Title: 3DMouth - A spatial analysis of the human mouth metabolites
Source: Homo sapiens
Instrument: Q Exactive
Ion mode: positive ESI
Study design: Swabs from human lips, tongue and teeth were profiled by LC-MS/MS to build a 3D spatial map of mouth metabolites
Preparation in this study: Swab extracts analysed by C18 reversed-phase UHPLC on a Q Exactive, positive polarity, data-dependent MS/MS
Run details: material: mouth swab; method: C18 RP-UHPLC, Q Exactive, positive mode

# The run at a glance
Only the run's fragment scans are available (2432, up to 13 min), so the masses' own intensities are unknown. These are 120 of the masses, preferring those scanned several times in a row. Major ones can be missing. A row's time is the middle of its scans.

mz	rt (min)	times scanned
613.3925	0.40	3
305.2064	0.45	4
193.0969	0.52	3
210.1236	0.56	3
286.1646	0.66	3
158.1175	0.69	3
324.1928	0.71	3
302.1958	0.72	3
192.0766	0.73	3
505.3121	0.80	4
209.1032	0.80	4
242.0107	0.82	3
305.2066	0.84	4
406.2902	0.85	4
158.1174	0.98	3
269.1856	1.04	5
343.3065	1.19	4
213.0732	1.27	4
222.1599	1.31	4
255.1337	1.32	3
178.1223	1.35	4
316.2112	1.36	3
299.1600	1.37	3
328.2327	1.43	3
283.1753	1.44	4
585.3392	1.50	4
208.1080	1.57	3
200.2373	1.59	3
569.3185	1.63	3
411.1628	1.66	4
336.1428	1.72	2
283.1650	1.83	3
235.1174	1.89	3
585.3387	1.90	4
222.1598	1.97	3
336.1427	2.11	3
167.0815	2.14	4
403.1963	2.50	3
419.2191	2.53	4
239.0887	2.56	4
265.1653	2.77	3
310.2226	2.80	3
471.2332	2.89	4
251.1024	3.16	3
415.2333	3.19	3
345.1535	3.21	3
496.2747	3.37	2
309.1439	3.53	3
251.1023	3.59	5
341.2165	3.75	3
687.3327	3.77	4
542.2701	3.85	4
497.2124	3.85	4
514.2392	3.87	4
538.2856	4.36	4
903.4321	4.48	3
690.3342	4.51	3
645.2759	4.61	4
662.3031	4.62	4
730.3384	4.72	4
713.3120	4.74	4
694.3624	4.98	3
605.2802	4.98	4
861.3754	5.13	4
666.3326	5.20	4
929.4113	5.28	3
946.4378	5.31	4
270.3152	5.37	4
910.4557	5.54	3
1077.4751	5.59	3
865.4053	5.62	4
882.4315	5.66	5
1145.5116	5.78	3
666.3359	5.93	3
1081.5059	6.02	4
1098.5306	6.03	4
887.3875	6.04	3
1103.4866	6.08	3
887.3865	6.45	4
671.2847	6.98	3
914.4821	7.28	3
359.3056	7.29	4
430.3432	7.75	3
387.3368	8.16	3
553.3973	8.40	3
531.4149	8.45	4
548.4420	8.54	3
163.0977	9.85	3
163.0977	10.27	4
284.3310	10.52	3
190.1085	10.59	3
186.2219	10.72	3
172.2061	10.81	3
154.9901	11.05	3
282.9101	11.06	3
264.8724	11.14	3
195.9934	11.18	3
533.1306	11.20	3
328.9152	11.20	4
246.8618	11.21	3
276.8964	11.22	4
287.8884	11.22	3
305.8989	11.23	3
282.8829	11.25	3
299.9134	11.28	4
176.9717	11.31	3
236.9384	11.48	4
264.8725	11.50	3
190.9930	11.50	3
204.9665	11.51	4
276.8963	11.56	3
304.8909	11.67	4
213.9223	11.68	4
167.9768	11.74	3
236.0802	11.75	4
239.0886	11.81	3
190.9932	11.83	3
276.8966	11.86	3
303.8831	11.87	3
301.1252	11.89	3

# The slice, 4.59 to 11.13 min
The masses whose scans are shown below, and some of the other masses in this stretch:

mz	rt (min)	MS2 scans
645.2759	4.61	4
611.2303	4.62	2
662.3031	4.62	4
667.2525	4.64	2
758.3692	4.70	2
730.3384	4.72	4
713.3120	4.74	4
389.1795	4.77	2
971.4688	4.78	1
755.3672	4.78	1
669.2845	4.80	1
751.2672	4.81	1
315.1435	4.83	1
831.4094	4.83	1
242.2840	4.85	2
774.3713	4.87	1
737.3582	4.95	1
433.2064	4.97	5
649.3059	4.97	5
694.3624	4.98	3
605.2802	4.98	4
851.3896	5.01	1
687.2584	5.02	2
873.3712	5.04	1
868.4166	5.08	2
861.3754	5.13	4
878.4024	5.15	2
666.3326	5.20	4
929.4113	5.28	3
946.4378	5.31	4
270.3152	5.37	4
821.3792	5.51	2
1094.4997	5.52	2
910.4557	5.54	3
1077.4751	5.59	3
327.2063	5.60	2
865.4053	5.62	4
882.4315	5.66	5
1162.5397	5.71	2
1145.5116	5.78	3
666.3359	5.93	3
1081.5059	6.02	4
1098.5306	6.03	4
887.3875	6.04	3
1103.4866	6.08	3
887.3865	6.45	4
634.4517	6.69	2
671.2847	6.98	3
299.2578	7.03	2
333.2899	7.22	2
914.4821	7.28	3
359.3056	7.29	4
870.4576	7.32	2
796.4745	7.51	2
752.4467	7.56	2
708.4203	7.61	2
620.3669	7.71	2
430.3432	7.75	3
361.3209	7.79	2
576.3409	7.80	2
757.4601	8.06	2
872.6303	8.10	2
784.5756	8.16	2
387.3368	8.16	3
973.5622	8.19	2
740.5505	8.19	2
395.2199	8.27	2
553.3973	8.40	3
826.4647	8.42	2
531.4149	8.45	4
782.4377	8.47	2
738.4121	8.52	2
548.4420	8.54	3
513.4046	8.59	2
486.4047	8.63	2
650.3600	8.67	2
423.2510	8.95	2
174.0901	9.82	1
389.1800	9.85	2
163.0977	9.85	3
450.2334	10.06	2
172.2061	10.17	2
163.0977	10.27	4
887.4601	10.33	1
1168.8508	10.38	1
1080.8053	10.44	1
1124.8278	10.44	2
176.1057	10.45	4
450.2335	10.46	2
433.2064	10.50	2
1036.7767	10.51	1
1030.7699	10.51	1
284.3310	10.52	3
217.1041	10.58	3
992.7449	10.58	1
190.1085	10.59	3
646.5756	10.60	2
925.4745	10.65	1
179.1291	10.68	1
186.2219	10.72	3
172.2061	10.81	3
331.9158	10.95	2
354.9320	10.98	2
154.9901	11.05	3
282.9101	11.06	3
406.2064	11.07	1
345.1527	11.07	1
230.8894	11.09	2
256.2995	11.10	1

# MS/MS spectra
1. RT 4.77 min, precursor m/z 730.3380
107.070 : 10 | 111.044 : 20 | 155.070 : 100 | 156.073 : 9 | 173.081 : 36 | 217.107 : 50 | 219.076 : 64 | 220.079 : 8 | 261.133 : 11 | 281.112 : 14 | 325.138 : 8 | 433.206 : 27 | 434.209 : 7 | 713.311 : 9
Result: No confident formula. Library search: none.

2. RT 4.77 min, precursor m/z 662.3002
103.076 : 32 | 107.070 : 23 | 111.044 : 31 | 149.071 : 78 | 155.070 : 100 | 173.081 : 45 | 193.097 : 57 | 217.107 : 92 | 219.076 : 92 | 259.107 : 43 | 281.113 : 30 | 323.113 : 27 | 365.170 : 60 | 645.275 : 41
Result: Ion formula probably C31H44N5O11+.
Peak assignments:
  m/z 645.275 C31H41N4O11+
  m/z 219.076 C11H11N2O3+
  m/z 193.097 C10H13N2O2+
  m/z 149.071 C8H9N2O+
  m/z 111.044 C6H7O2+
  m/z 107.070 C4H11O3+
  m/z 103.076 C5H11O2+

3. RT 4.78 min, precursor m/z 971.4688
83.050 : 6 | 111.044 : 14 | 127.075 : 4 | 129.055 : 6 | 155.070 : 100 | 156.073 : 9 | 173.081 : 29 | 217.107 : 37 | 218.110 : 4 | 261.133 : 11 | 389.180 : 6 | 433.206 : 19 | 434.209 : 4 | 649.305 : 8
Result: Ion formula probably C44H75O23+. This ion alone may not settle the call.
Peak assignments:
  m/z 649.305 C30H49O15+
  m/z 261.133 C12H21O6+
  m/z 217.107 C10H17O5+
  m/z 129.055 C6H9O3+
  m/z 111.044 C6H7O2+
  m/z 83.050 C5H7O+

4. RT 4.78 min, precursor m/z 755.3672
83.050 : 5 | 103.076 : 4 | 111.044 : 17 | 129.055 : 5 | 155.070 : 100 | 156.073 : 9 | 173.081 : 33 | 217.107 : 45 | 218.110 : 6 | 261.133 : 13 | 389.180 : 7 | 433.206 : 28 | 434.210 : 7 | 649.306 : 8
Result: C34H59O18+; most likely C34H58O18 as [M+H]+. No structure assigned.
Peak assignments:
  m/z 649.306 C30H49O15+
  m/z 433.206 C20H33O10+
  m/z 261.133 C12H21O6+
  m/z 217.107 C10H17O5+
  m/z 129.055 C6H9O3+
  m/z 111.044 C6H7O2+
  m/z 83.050 C5H7O+

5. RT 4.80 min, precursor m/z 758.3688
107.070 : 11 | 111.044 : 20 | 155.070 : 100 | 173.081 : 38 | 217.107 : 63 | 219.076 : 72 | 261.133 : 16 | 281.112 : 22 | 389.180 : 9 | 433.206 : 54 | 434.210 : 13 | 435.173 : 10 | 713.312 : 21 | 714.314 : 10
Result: Mass differences fit C2H7N to 713.312. No confident formula. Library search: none.

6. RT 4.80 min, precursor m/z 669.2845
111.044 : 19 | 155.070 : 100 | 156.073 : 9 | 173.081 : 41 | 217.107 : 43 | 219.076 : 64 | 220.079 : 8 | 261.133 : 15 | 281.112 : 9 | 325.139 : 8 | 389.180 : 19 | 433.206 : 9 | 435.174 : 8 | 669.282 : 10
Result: No confident formula. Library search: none.

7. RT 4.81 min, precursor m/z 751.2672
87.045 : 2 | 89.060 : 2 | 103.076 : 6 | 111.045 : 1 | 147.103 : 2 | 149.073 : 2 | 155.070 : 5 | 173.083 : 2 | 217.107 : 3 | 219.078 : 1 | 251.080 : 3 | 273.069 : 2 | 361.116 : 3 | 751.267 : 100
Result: Low-mass fragments fit 89.060 C4H9O2+, 87.045 C4H7O2+. Possible markers: 89.060 (polyethylene glycol unit). No confident formula. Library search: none.

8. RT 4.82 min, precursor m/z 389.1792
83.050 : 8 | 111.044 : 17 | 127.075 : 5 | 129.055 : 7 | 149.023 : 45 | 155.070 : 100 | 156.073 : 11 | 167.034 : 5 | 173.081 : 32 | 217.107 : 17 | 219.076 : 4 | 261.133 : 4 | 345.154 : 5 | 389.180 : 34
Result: Tentatively 1,4,7,14,17-pentaoxacyclotricosane-8,13,18,23-tetrone, O=C1CCCCC(=O)OCCOC(=O)CCCCC(=O)OCCOCCO1 (C18H28O9, [M+H]+).
Possible structures for C18H28O9 [M+H]+ (probability):
  65% 1,4,7,14,17-pentaoxacyclotricosane-8,13,18,23-tetrone, O=C1CCCCC(=O)OCCOC(=O)CCCCC(=O)OCCOCCO1
  35% not listed
Peak assignments:
  m/z 389.180 C18H29O9+ precursor
  m/z 345.154 C16H25O8+
  m/z 217.107 C10H17O5+
  m/z 167.034 C8H7O4+
  m/z 149.023 C8H5O3+
  m/z 129.055 C6H9O3+
  m/z 127.075 C7H11O2+
  m/z 111.044 C6H7O2+
  m/z 83.050 C5H7O+

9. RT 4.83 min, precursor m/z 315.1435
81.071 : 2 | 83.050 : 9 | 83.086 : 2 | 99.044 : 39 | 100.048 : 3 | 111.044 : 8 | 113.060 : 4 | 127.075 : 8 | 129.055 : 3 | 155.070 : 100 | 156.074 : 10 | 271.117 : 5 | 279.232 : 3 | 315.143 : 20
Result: Candidate ion formulas, none certain: C15H23O7+, score 0.53. The first would be C15H22O7 as [M+H]+. If C15H23O7+: fragment formulas: 271.117 C13H19O6+, 127.075 C7H11O2+, 113.060 C6H9O2+, 111.044 C6H7O2+, 99.044 C5H7O2+, 83.050 C5H7O+. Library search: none.

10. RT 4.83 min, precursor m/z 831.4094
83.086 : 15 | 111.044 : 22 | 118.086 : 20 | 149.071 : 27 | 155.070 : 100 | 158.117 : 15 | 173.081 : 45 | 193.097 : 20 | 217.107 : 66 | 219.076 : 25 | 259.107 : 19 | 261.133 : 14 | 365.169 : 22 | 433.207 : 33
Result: Low-mass fragments fit 118.086 C5H12NO2+, 83.086 C6H11+. No confident formula. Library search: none.

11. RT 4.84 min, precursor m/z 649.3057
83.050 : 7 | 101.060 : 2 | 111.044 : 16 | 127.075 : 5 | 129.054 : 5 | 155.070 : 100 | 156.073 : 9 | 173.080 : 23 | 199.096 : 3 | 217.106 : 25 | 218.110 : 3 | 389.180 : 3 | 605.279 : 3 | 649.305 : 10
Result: Ion formula probably C30H49O15+.
Possible structures for C30H48O15 [M+H]+ (probability):
  22% O=C1CCCCC(=O)OCCOCCOC(=O)CCCCC(=O)OCCOCCOC(=O)CCCCC(=O)OCCOCCO1 (in silico)
  78% not listed
Peak assignments:
  m/z 649.305 C30H49O15+ precursor
  m/z 217.106 C10H17O5+
  m/z 129.054 C6H9O3+
  m/z 127.075 C7H11O2+
  m/z 111.044 C6H7O2+
  m/z 83.050 C5H7O+

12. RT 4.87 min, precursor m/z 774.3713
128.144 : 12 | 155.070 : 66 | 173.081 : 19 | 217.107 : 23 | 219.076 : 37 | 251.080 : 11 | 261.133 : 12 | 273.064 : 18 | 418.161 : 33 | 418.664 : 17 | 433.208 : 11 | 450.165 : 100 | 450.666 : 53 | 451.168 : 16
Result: Low-mass fragments fit 128.144 C8H18N+. No confident formula. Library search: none.

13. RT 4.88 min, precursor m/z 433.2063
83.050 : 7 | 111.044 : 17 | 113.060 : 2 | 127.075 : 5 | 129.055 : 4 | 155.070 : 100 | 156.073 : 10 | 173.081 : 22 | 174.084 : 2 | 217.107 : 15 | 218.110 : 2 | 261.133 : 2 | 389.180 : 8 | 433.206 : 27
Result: Tentatively 1,4,7,14,17,20-hexaoxacyclohexacosane-8,13,21,26-tetrone, O=C1CCCCC(=O)OCCOCCOC(=O)CCCCC(=O)OCCOCCO1 (C20H32O10, [M+H]+).
Possible structures for C20H32O10 [M+H]+ (probability):
  67% 1,4,7,14,17,20-hexaoxacyclohexacosane-8,13,21,26-tetrone, O=C1CCCCC(=O)OCCOCCOC(=O)CCCCC(=O)OCCOCCO1
  33% not listed
Peak assignments:
  m/z 433.206 C20H33O10+ precursor
  m/z 389.180 C18H29O9+
  m/z 217.107 C10H17O5+
  m/z 127.075 C7H11O2+
  m/z 111.044 C6H7O2+
  m/z 83.050 C5H7O+

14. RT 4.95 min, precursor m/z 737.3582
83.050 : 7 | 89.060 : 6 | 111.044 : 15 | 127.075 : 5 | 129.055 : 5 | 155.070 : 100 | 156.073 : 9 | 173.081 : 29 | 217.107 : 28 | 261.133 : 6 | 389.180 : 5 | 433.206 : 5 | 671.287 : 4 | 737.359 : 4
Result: Ion formula probably C34H57O17+. This ion alone may not settle the call.
Peak assignments:
  m/z 737.359 C34H57O17+ precursor
  m/z 433.206 C20H33O10+
  m/z 261.133 C12H21O6+
  m/z 217.107 C10H17O5+
  m/z 129.055 C6H9O3+
  m/z 127.075 C7H11O2+
  m/z 111.044 C6H7O2+
  m/z 89.060 C4H9O2+
  m/z 83.050 C5H7O+

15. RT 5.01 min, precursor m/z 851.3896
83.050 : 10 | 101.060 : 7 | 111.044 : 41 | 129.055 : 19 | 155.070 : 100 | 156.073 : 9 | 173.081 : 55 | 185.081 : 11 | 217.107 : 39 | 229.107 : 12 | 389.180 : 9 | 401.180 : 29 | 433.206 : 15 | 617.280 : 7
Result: Ion formula probably C39H63O20+.
Peak assignments:
  m/z 617.280 C29H45O14+
  m/z 229.107 C11H17O5+
  m/z 217.107 C10H17O5+
  m/z 185.081 C9H13O4+
  m/z 129.055 C6H9O3+
  m/z 111.044 C6H7O2+
  m/z 101.060 C5H9O2+
  m/z 83.050 C5H7O+

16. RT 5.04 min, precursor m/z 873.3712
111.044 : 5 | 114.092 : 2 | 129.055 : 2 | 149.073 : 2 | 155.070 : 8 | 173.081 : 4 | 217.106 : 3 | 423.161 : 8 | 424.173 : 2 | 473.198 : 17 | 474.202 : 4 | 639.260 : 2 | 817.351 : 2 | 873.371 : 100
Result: Ion formula probably C39H62NaO20+. This ion alone may not settle the call.
Peak assignments:
  m/z 873.371 C39H62NaO20+ precursor
  m/z 129.055 C6H9O3+
  m/z 111.044 C6H7O2+

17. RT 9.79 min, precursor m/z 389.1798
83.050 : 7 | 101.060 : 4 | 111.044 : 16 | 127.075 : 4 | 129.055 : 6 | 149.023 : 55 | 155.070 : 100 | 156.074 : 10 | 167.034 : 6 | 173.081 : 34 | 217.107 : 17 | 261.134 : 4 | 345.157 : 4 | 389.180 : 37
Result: Tentatively 1,4,7,14,17-pentaoxacyclotricosane-8,13,18,23-tetrone, O=C1CCCCC(=O)OCCOC(=O)CCCCC(=O)OCCOCCO1 (C18H28O9, [M+H]+).
Possible structures for C18H28O9 [M+H]+ (probability):
  65% 1,4,7,14,17-pentaoxacyclotricosane-8,13,18,23-tetrone, O=C1CCCCC(=O)OCCOC(=O)CCCCC(=O)OCCOCCO1
  35% not listed
Peak assignments:
  m/z 389.180 C18H29O9+ precursor
  m/z 217.107 C10H17O5+
  m/z 167.034 C8H7O4+
  m/z 149.023 C8H5O3+
  m/z 129.055 C6H9O3+
  m/z 127.075 C7H11O2+
  m/z 111.044 C6H7O2+
  m/z 83.050 C5H7O+

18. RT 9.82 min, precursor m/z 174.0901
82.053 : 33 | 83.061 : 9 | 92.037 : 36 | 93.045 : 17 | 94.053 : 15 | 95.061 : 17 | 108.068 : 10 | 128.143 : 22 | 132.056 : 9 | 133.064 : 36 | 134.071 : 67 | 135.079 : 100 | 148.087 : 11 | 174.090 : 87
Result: Candidate ion formulas, none certain: C11H12NO+, score 0.60. The first would be C11H11NO as [M+H]+. If C11H12NO+: peaks explained: 135.079 C9H11O+, 133.064 C9H9O+. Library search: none.

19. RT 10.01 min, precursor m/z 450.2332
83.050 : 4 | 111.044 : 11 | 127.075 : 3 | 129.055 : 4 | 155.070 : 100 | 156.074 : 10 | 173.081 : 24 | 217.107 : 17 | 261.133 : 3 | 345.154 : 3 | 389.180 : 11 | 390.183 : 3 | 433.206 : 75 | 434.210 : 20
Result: [M+NH4]+ of C20H32O10, probably 1,4,7,14,17,20-hexaoxacyclohexacosane-8,13,21,26-tetrone, O=C1CCCCC(=O)OCCOCCOC(=O)CCCCC(=O)OCCOCCO1.
Possible structures for C20H32O10 [M+NH4]+ (probability):
  74% 1,4,7,14,17,20-hexaoxacyclohexacosane-8,13,21,26-tetrone, O=C1CCCCC(=O)OCCOCCOC(=O)CCCCC(=O)OCCOCCO1
  26% not listed
Peak assignments:
  m/z 433.206 C20H33O10+
  m/z 389.180 C18H29O9+
  m/z 217.107 C10H17O5+
  m/z 111.044 C6H7O2+
  m/z 83.050 C5H7O+

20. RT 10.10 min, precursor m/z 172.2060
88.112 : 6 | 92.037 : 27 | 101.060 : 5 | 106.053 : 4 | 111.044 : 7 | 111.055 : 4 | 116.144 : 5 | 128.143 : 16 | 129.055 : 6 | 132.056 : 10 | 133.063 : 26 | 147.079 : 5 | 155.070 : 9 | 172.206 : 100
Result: Ion formula probably C11H26N+. The call may need more than this one scan.

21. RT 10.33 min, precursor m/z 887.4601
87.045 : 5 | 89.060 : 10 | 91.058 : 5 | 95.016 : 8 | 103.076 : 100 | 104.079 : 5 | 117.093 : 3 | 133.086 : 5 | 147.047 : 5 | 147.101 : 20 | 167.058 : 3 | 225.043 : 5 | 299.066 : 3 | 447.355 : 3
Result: Low-mass fragments fit 89.060 C4H9O2+, 87.045 C4H7O2+. No confident formula. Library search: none.

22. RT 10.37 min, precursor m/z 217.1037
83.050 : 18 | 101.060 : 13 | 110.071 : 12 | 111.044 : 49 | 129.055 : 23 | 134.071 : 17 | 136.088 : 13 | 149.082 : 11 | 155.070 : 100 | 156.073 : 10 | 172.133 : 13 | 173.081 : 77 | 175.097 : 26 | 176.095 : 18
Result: Candidate ion formulas, none certain: C9H14N4NaO+, score 0.16. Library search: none.

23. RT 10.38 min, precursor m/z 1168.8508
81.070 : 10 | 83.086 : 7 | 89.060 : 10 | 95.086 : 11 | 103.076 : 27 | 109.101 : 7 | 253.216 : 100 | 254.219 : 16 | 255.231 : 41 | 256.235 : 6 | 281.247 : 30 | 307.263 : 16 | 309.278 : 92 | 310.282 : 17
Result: Low-mass fragments fit 89.060 C4H9O2+, 83.086 C6H11+. No confident formula. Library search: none.

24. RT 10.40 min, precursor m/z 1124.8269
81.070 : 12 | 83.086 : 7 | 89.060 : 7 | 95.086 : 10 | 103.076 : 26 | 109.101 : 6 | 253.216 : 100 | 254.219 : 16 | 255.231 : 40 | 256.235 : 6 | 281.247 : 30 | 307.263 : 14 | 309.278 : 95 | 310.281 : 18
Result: Low-mass fragments fit 89.060 C4H9O2+, 83.086 C6H11+. No confident formula. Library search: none.

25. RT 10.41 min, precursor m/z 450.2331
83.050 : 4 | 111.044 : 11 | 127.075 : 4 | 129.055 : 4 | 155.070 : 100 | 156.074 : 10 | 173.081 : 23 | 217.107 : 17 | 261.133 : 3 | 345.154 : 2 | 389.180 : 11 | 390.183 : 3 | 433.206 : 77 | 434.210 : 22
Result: [M+NH4]+ of C20H32O10, probably 1,4,7,14,17,20-hexaoxacyclohexacosane-8,13,21,26-tetrone, O=C1CCCCC(=O)OCCOCCOC(=O)CCCCC(=O)OCCOCCO1. Class: Carboxylic acids and derivatives.
Possible structures for C20H32O10 [M+NH4]+ (probability):
  74% 1,4,7,14,17,20-hexaoxacyclohexacosane-8,13,21,26-tetrone, O=C1CCCCC(=O)OCCOCCOC(=O)CCCCC(=O)OCCOCCO1
  26% not listed
Peak assignments:
  m/z 433.206 C20H33O10+
  m/z 389.180 C18H29O9+
  m/z 217.107 C10H17O5+
  m/z 111.044 C6H7O2+
  m/z 83.050 C5H7O+

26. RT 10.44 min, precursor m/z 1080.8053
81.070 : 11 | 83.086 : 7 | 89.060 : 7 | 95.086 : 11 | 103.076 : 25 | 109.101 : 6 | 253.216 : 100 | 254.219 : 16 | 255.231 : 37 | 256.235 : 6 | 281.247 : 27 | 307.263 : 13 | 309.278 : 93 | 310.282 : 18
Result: Low-mass fragments fit 89.060 C4H9O2+, 83.086 C6H11+. No confident formula. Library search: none.

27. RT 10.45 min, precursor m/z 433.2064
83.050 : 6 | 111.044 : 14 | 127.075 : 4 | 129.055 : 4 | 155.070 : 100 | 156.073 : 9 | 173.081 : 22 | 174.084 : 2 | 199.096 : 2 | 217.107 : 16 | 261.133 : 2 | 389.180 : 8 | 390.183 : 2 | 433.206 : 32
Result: Tentatively 1,4,7,14,17,20-hexaoxacyclohexacosane-8,13,21,26-tetrone, O=C1CCCCC(=O)OCCOCCOC(=O)CCCCC(=O)OCCOCCO1 (C20H32O10, [M+H]+).
Possible structures for C20H32O10 [M+H]+ (probability):
  67% 1,4,7,14,17,20-hexaoxacyclohexacosane-8,13,21,26-tetrone, O=C1CCCCC(=O)OCCOCCOC(=O)CCCCC(=O)OCCOCCO1
  33% not listed
Peak assignments:
  m/z 433.206 C20H33O10+ precursor
  m/z 389.180 C18H29O9+
  m/z 217.107 C10H17O5+
  m/z 129.055 C6H9O3+
  m/z 127.075 C7H11O2+
  m/z 111.044 C6H7O2+
  m/z 83.050 C5H7O+

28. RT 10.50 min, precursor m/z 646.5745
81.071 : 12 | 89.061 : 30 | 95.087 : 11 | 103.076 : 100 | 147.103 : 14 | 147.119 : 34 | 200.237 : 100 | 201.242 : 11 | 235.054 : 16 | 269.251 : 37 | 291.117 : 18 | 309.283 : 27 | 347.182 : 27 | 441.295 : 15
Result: Ion formula probably C41H76NO4+. This scan alone may not settle the call.
Peak assignments:
  m/z 200.237 C13H30N+
  m/z 147.119 C11H15+
  m/z 147.103 C7H15O3+
  m/z 103.076 C5H11O2+
  m/z 95.087 C7H11+
  m/z 81.071 C6H9+

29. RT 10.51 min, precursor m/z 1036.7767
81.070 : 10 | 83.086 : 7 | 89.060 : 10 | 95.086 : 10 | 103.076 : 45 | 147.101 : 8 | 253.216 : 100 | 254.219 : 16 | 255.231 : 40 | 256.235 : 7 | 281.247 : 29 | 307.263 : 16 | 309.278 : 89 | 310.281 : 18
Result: Low-mass fragments fit 89.060 C4H9O2+, 83.086 C6H11+. No confident formula. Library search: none.

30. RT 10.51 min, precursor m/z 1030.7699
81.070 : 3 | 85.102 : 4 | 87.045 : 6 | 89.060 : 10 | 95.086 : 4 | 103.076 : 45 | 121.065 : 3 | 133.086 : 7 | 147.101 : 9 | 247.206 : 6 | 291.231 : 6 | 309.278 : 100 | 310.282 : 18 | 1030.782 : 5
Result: Low-mass fragments fit 89.060 C4H9O2+, 87.045 C4H7O2+. No confident formula. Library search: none.

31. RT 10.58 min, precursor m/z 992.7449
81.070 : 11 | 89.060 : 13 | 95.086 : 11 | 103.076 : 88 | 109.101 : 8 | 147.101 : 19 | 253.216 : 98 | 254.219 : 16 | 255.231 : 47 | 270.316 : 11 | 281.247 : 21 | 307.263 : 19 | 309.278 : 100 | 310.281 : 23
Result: Low-mass fragments fit 89.060 C4H9O2+. No confident formula. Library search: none.

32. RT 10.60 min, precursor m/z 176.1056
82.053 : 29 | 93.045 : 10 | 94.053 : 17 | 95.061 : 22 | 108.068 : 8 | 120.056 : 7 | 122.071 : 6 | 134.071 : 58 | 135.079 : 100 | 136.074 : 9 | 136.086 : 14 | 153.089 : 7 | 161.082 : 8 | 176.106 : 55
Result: Candidate ion formulas, none certain: C11H14NO+, score 0.34. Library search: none.

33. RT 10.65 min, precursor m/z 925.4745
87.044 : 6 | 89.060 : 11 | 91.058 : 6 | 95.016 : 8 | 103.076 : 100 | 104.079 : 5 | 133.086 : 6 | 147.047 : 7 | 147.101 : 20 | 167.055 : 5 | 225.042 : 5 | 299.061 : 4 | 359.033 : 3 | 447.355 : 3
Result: Low-mass fragments fit 89.060 C4H9O2+, 87.044 C4H7O2+. No confident formula. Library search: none.

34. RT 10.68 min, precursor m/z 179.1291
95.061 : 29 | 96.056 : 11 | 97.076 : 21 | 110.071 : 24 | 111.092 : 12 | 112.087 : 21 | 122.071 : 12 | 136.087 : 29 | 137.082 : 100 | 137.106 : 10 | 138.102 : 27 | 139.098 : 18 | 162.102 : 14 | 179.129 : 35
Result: The ion is C9H15N4+. This scan alone may not settle the call.
Peak assignments:
  m/z 179.129 C9H15N4+ precursor
  m/z 162.102 C9H12N3+
  m/z 139.098 C6H11N4+
  m/z 138.102 C7H12N3+
  m/z 137.106 C8H13N2+
  m/z 137.082 C6H9N4+
  m/z 136.087 C7H10N3+
  m/z 122.071 C6H8N3+
  m/z 112.087 C5H10N3+
  m/z 111.092 C6H11N2+
  m/z 110.071 C5H8N3+
  m/z 97.076 C5H9N2+
  m/z 96.056 C4H6N3+
  m/z 95.061 C5H7N2+

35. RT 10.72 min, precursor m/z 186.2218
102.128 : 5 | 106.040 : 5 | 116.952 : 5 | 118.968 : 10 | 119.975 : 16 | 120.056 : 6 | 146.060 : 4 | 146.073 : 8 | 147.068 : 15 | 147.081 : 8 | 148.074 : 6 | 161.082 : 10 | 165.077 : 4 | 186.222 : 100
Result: Ion formula probably C12H28N+. Possibly formed in the source.

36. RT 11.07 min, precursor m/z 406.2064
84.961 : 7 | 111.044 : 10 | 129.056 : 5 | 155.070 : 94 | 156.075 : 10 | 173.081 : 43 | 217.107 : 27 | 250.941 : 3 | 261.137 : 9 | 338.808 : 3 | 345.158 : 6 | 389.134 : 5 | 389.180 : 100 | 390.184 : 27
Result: Tentatively 1,4,7,14,17-pentaoxacyclotricosane-8,13,18,23-tetrone, O=C1CCCCC(=O)OCCOC(=O)CCCCC(=O)OCCOCCO1 or a related isomer (C18H28O9, [M+NH4]+).
Possible structures for C18H28O9 [M+NH4]+ (probability):
  49% 1,4,7,14,17-pentaoxacyclotricosane-8,13,18,23-tetrone, O=C1CCCCC(=O)OCCOC(=O)CCCCC(=O)OCCOCCO1
  51% not listed
Peak assignments:
  m/z 389.180 C18H29O9+
  m/z 345.158 C16H25O8+
  m/z 217.107 C10H17O5+
  m/z 129.056 C6H9O3+
  m/z 111.044 C6H7O2+

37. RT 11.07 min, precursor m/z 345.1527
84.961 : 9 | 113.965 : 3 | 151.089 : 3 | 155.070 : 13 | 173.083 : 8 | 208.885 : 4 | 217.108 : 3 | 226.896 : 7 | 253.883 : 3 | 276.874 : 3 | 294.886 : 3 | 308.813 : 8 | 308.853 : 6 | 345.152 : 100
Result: Ion formula probably C16H25O8+. This ion alone may not settle the call.

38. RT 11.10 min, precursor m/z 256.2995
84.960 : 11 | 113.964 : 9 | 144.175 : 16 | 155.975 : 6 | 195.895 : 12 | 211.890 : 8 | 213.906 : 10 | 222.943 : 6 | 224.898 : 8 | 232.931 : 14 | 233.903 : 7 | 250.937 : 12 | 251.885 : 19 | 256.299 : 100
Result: Reads as inorganic or metal-containing ion.

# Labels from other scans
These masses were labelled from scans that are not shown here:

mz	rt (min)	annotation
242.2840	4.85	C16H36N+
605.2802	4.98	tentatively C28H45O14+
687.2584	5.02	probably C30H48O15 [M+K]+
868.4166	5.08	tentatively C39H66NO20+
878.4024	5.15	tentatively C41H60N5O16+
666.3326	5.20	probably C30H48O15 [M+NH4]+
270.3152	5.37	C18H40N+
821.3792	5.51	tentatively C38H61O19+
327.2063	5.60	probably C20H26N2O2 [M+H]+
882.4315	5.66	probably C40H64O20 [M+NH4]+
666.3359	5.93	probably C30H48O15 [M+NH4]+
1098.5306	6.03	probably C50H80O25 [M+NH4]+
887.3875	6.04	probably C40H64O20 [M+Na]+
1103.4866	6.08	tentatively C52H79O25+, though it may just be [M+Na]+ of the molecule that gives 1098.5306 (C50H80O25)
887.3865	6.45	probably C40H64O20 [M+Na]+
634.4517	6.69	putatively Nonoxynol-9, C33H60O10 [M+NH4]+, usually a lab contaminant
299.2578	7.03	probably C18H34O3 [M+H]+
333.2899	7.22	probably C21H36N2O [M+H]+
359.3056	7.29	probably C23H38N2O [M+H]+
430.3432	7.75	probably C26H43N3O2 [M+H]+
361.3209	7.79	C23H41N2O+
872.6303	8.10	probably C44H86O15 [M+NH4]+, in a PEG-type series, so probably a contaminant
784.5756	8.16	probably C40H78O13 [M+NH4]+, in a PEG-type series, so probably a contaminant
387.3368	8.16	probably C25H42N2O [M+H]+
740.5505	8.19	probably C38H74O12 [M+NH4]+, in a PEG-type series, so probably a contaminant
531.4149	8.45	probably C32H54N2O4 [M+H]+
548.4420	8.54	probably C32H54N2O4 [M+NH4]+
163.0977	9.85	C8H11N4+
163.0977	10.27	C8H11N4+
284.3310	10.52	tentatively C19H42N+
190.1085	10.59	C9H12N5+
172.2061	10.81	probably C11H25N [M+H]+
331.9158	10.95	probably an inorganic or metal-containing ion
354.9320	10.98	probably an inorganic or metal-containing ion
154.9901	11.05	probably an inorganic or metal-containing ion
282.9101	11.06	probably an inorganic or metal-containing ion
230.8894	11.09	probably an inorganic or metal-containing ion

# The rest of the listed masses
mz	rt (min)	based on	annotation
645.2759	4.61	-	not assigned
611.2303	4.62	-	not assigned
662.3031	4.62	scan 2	tentatively C31H44N5O11+
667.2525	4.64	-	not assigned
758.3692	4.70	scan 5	not assigned
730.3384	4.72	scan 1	not assigned
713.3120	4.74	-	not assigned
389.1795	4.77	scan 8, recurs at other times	tentatively 1,4,7,14,17-pentaoxacyclotricosane-8,13,18,23-tetrone, C18H28O9 [M+H]+, usually a lab contaminant (perhaps background, or a peak's tail)
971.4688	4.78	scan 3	tentatively C44H75O23+
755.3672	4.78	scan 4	probably C34H58O18 [M+H]+
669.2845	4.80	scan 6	not assigned
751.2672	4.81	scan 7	not assigned
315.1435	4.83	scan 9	not assigned
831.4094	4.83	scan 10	not assigned
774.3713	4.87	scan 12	not assigned
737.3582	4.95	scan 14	tentatively C34H57O17+
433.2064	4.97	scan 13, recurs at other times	tentatively 1,4,7,14,17,20-hexaoxacyclohexacosane-8,13,21,26-tetrone, C20H32O10 [M+H]+, usually a lab contaminant (perhaps background, or a peak's tail)
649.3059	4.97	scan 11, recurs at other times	tentatively C30H49O15+ (perhaps background, or a peak's tail)
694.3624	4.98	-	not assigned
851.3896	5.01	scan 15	tentatively C39H63O20+
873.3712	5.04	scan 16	tentatively C39H62NaO20+
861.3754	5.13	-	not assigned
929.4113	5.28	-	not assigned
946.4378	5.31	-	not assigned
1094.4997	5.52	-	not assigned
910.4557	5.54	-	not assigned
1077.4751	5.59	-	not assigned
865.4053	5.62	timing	probably [M+H]+ of the molecule that gives 882.4315 (C40H64O20)
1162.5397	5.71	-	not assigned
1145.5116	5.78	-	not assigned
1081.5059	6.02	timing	probably [M+H]+ of the molecule that gives 1098.5306 (C50H80O25)
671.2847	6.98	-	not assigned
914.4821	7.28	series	likely an ethoxylated polymer, in a series with steps of C2H4O
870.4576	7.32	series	likely an ethoxylated polymer, in a series with steps of C2H4O
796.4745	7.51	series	likely an ethoxylated polymer, in a series with steps of C2H4O
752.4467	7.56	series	likely an ethoxylated polymer, in a series with steps of C2H4O
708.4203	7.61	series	likely an ethoxylated polymer, in a series with steps of C2H4O
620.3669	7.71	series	likely an ethoxylated polymer, in a series with steps of C2H4O
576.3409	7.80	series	likely an ethoxylated polymer, in a series with steps of C2H4O
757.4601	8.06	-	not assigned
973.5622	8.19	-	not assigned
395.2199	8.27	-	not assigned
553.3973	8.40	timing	probably [M+Na]+ of the molecule that gives 531.4149 (C32H54N2O4)
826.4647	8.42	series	likely an ethoxylated polymer, in a series with steps of C2H4O
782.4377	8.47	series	likely an ethoxylated polymer, in a series with steps of C2H4O
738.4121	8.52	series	likely an ethoxylated polymer, in a series with steps of C2H4O
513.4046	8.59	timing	probably [M+H-H2O]+ of the molecule that gives 548.4420 (C32H54N2O4)
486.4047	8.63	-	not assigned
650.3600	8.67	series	likely an ethoxylated polymer, in a series with steps of C2H4O
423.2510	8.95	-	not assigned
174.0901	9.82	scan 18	not assigned
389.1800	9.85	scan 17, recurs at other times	tentatively 1,4,7,14,17-pentaoxacyclotricosane-8,13,18,23-tetrone, C18H28O9 [M+H]+, usually a lab contaminant (perhaps background, or a peak's tail)
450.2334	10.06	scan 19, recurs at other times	likely 1,4,7,14,17,20-hexaoxacyclohexacosane-8,13,21,26-tetrone, C20H32O10 [M+NH4]+, usually a lab contaminant (perhaps background, or a peak's tail)
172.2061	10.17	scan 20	tentatively C11H26N+
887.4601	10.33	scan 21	not assigned
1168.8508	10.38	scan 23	not assigned
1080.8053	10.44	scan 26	not assigned
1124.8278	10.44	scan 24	not assigned
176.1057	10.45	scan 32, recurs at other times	not assigned (perhaps background, or a peak's tail)
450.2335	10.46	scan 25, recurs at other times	likely 1,4,7,14,17,20-hexaoxacyclohexacosane-8,13,21,26-tetrone, C20H32O10 [M+NH4]+, usually a lab contaminant (perhaps background, or a peak's tail)
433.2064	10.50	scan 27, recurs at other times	tentatively 1,4,7,14,17,20-hexaoxacyclohexacosane-8,13,21,26-tetrone, C20H32O10 [M+H]+, usually a lab contaminant (perhaps background, or a peak's tail)
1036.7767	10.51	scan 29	not assigned
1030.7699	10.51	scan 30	not assigned
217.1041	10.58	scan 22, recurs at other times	not assigned (perhaps background, or a peak's tail)
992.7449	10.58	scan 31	not assigned
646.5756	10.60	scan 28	tentatively C41H76NO4+
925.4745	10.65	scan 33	not assigned
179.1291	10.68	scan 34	probably C9H15N4+
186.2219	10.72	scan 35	tentatively C12H28N+
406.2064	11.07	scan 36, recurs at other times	tentatively 1,4,7,14,17-pentaoxacyclotricosane-8,13,18,23-tetrone or an isomer, C18H28O9 [M+NH4]+, usually a lab contaminant (perhaps background, or a peak's tail)
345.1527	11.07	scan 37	tentatively C16H25O8+
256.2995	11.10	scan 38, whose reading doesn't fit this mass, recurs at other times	not assigned (perhaps background, or a peak's tail)

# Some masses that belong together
- At 5.66 min, 2 masses probably come from one molecule, C40H64O20: 882.4315 [M+NH4]+ and 865.4053 [M+H]+.
- At 6.03 min, 2 masses probably come from one molecule, C50H80O25: 1098.5306 [M+NH4]+ and 1081.5059 [M+H]+.
- At 8.45 min, 2 masses probably come from one molecule, C32H54N2O4: 531.4149 [M+H]+ and 553.3973 [M+Na]+.
- At 8.54 min, 2 masses probably come from one molecule, C32H54N2O4: 548.4420 [M+NH4]+ and 513.4046 [M+H-H2O]+.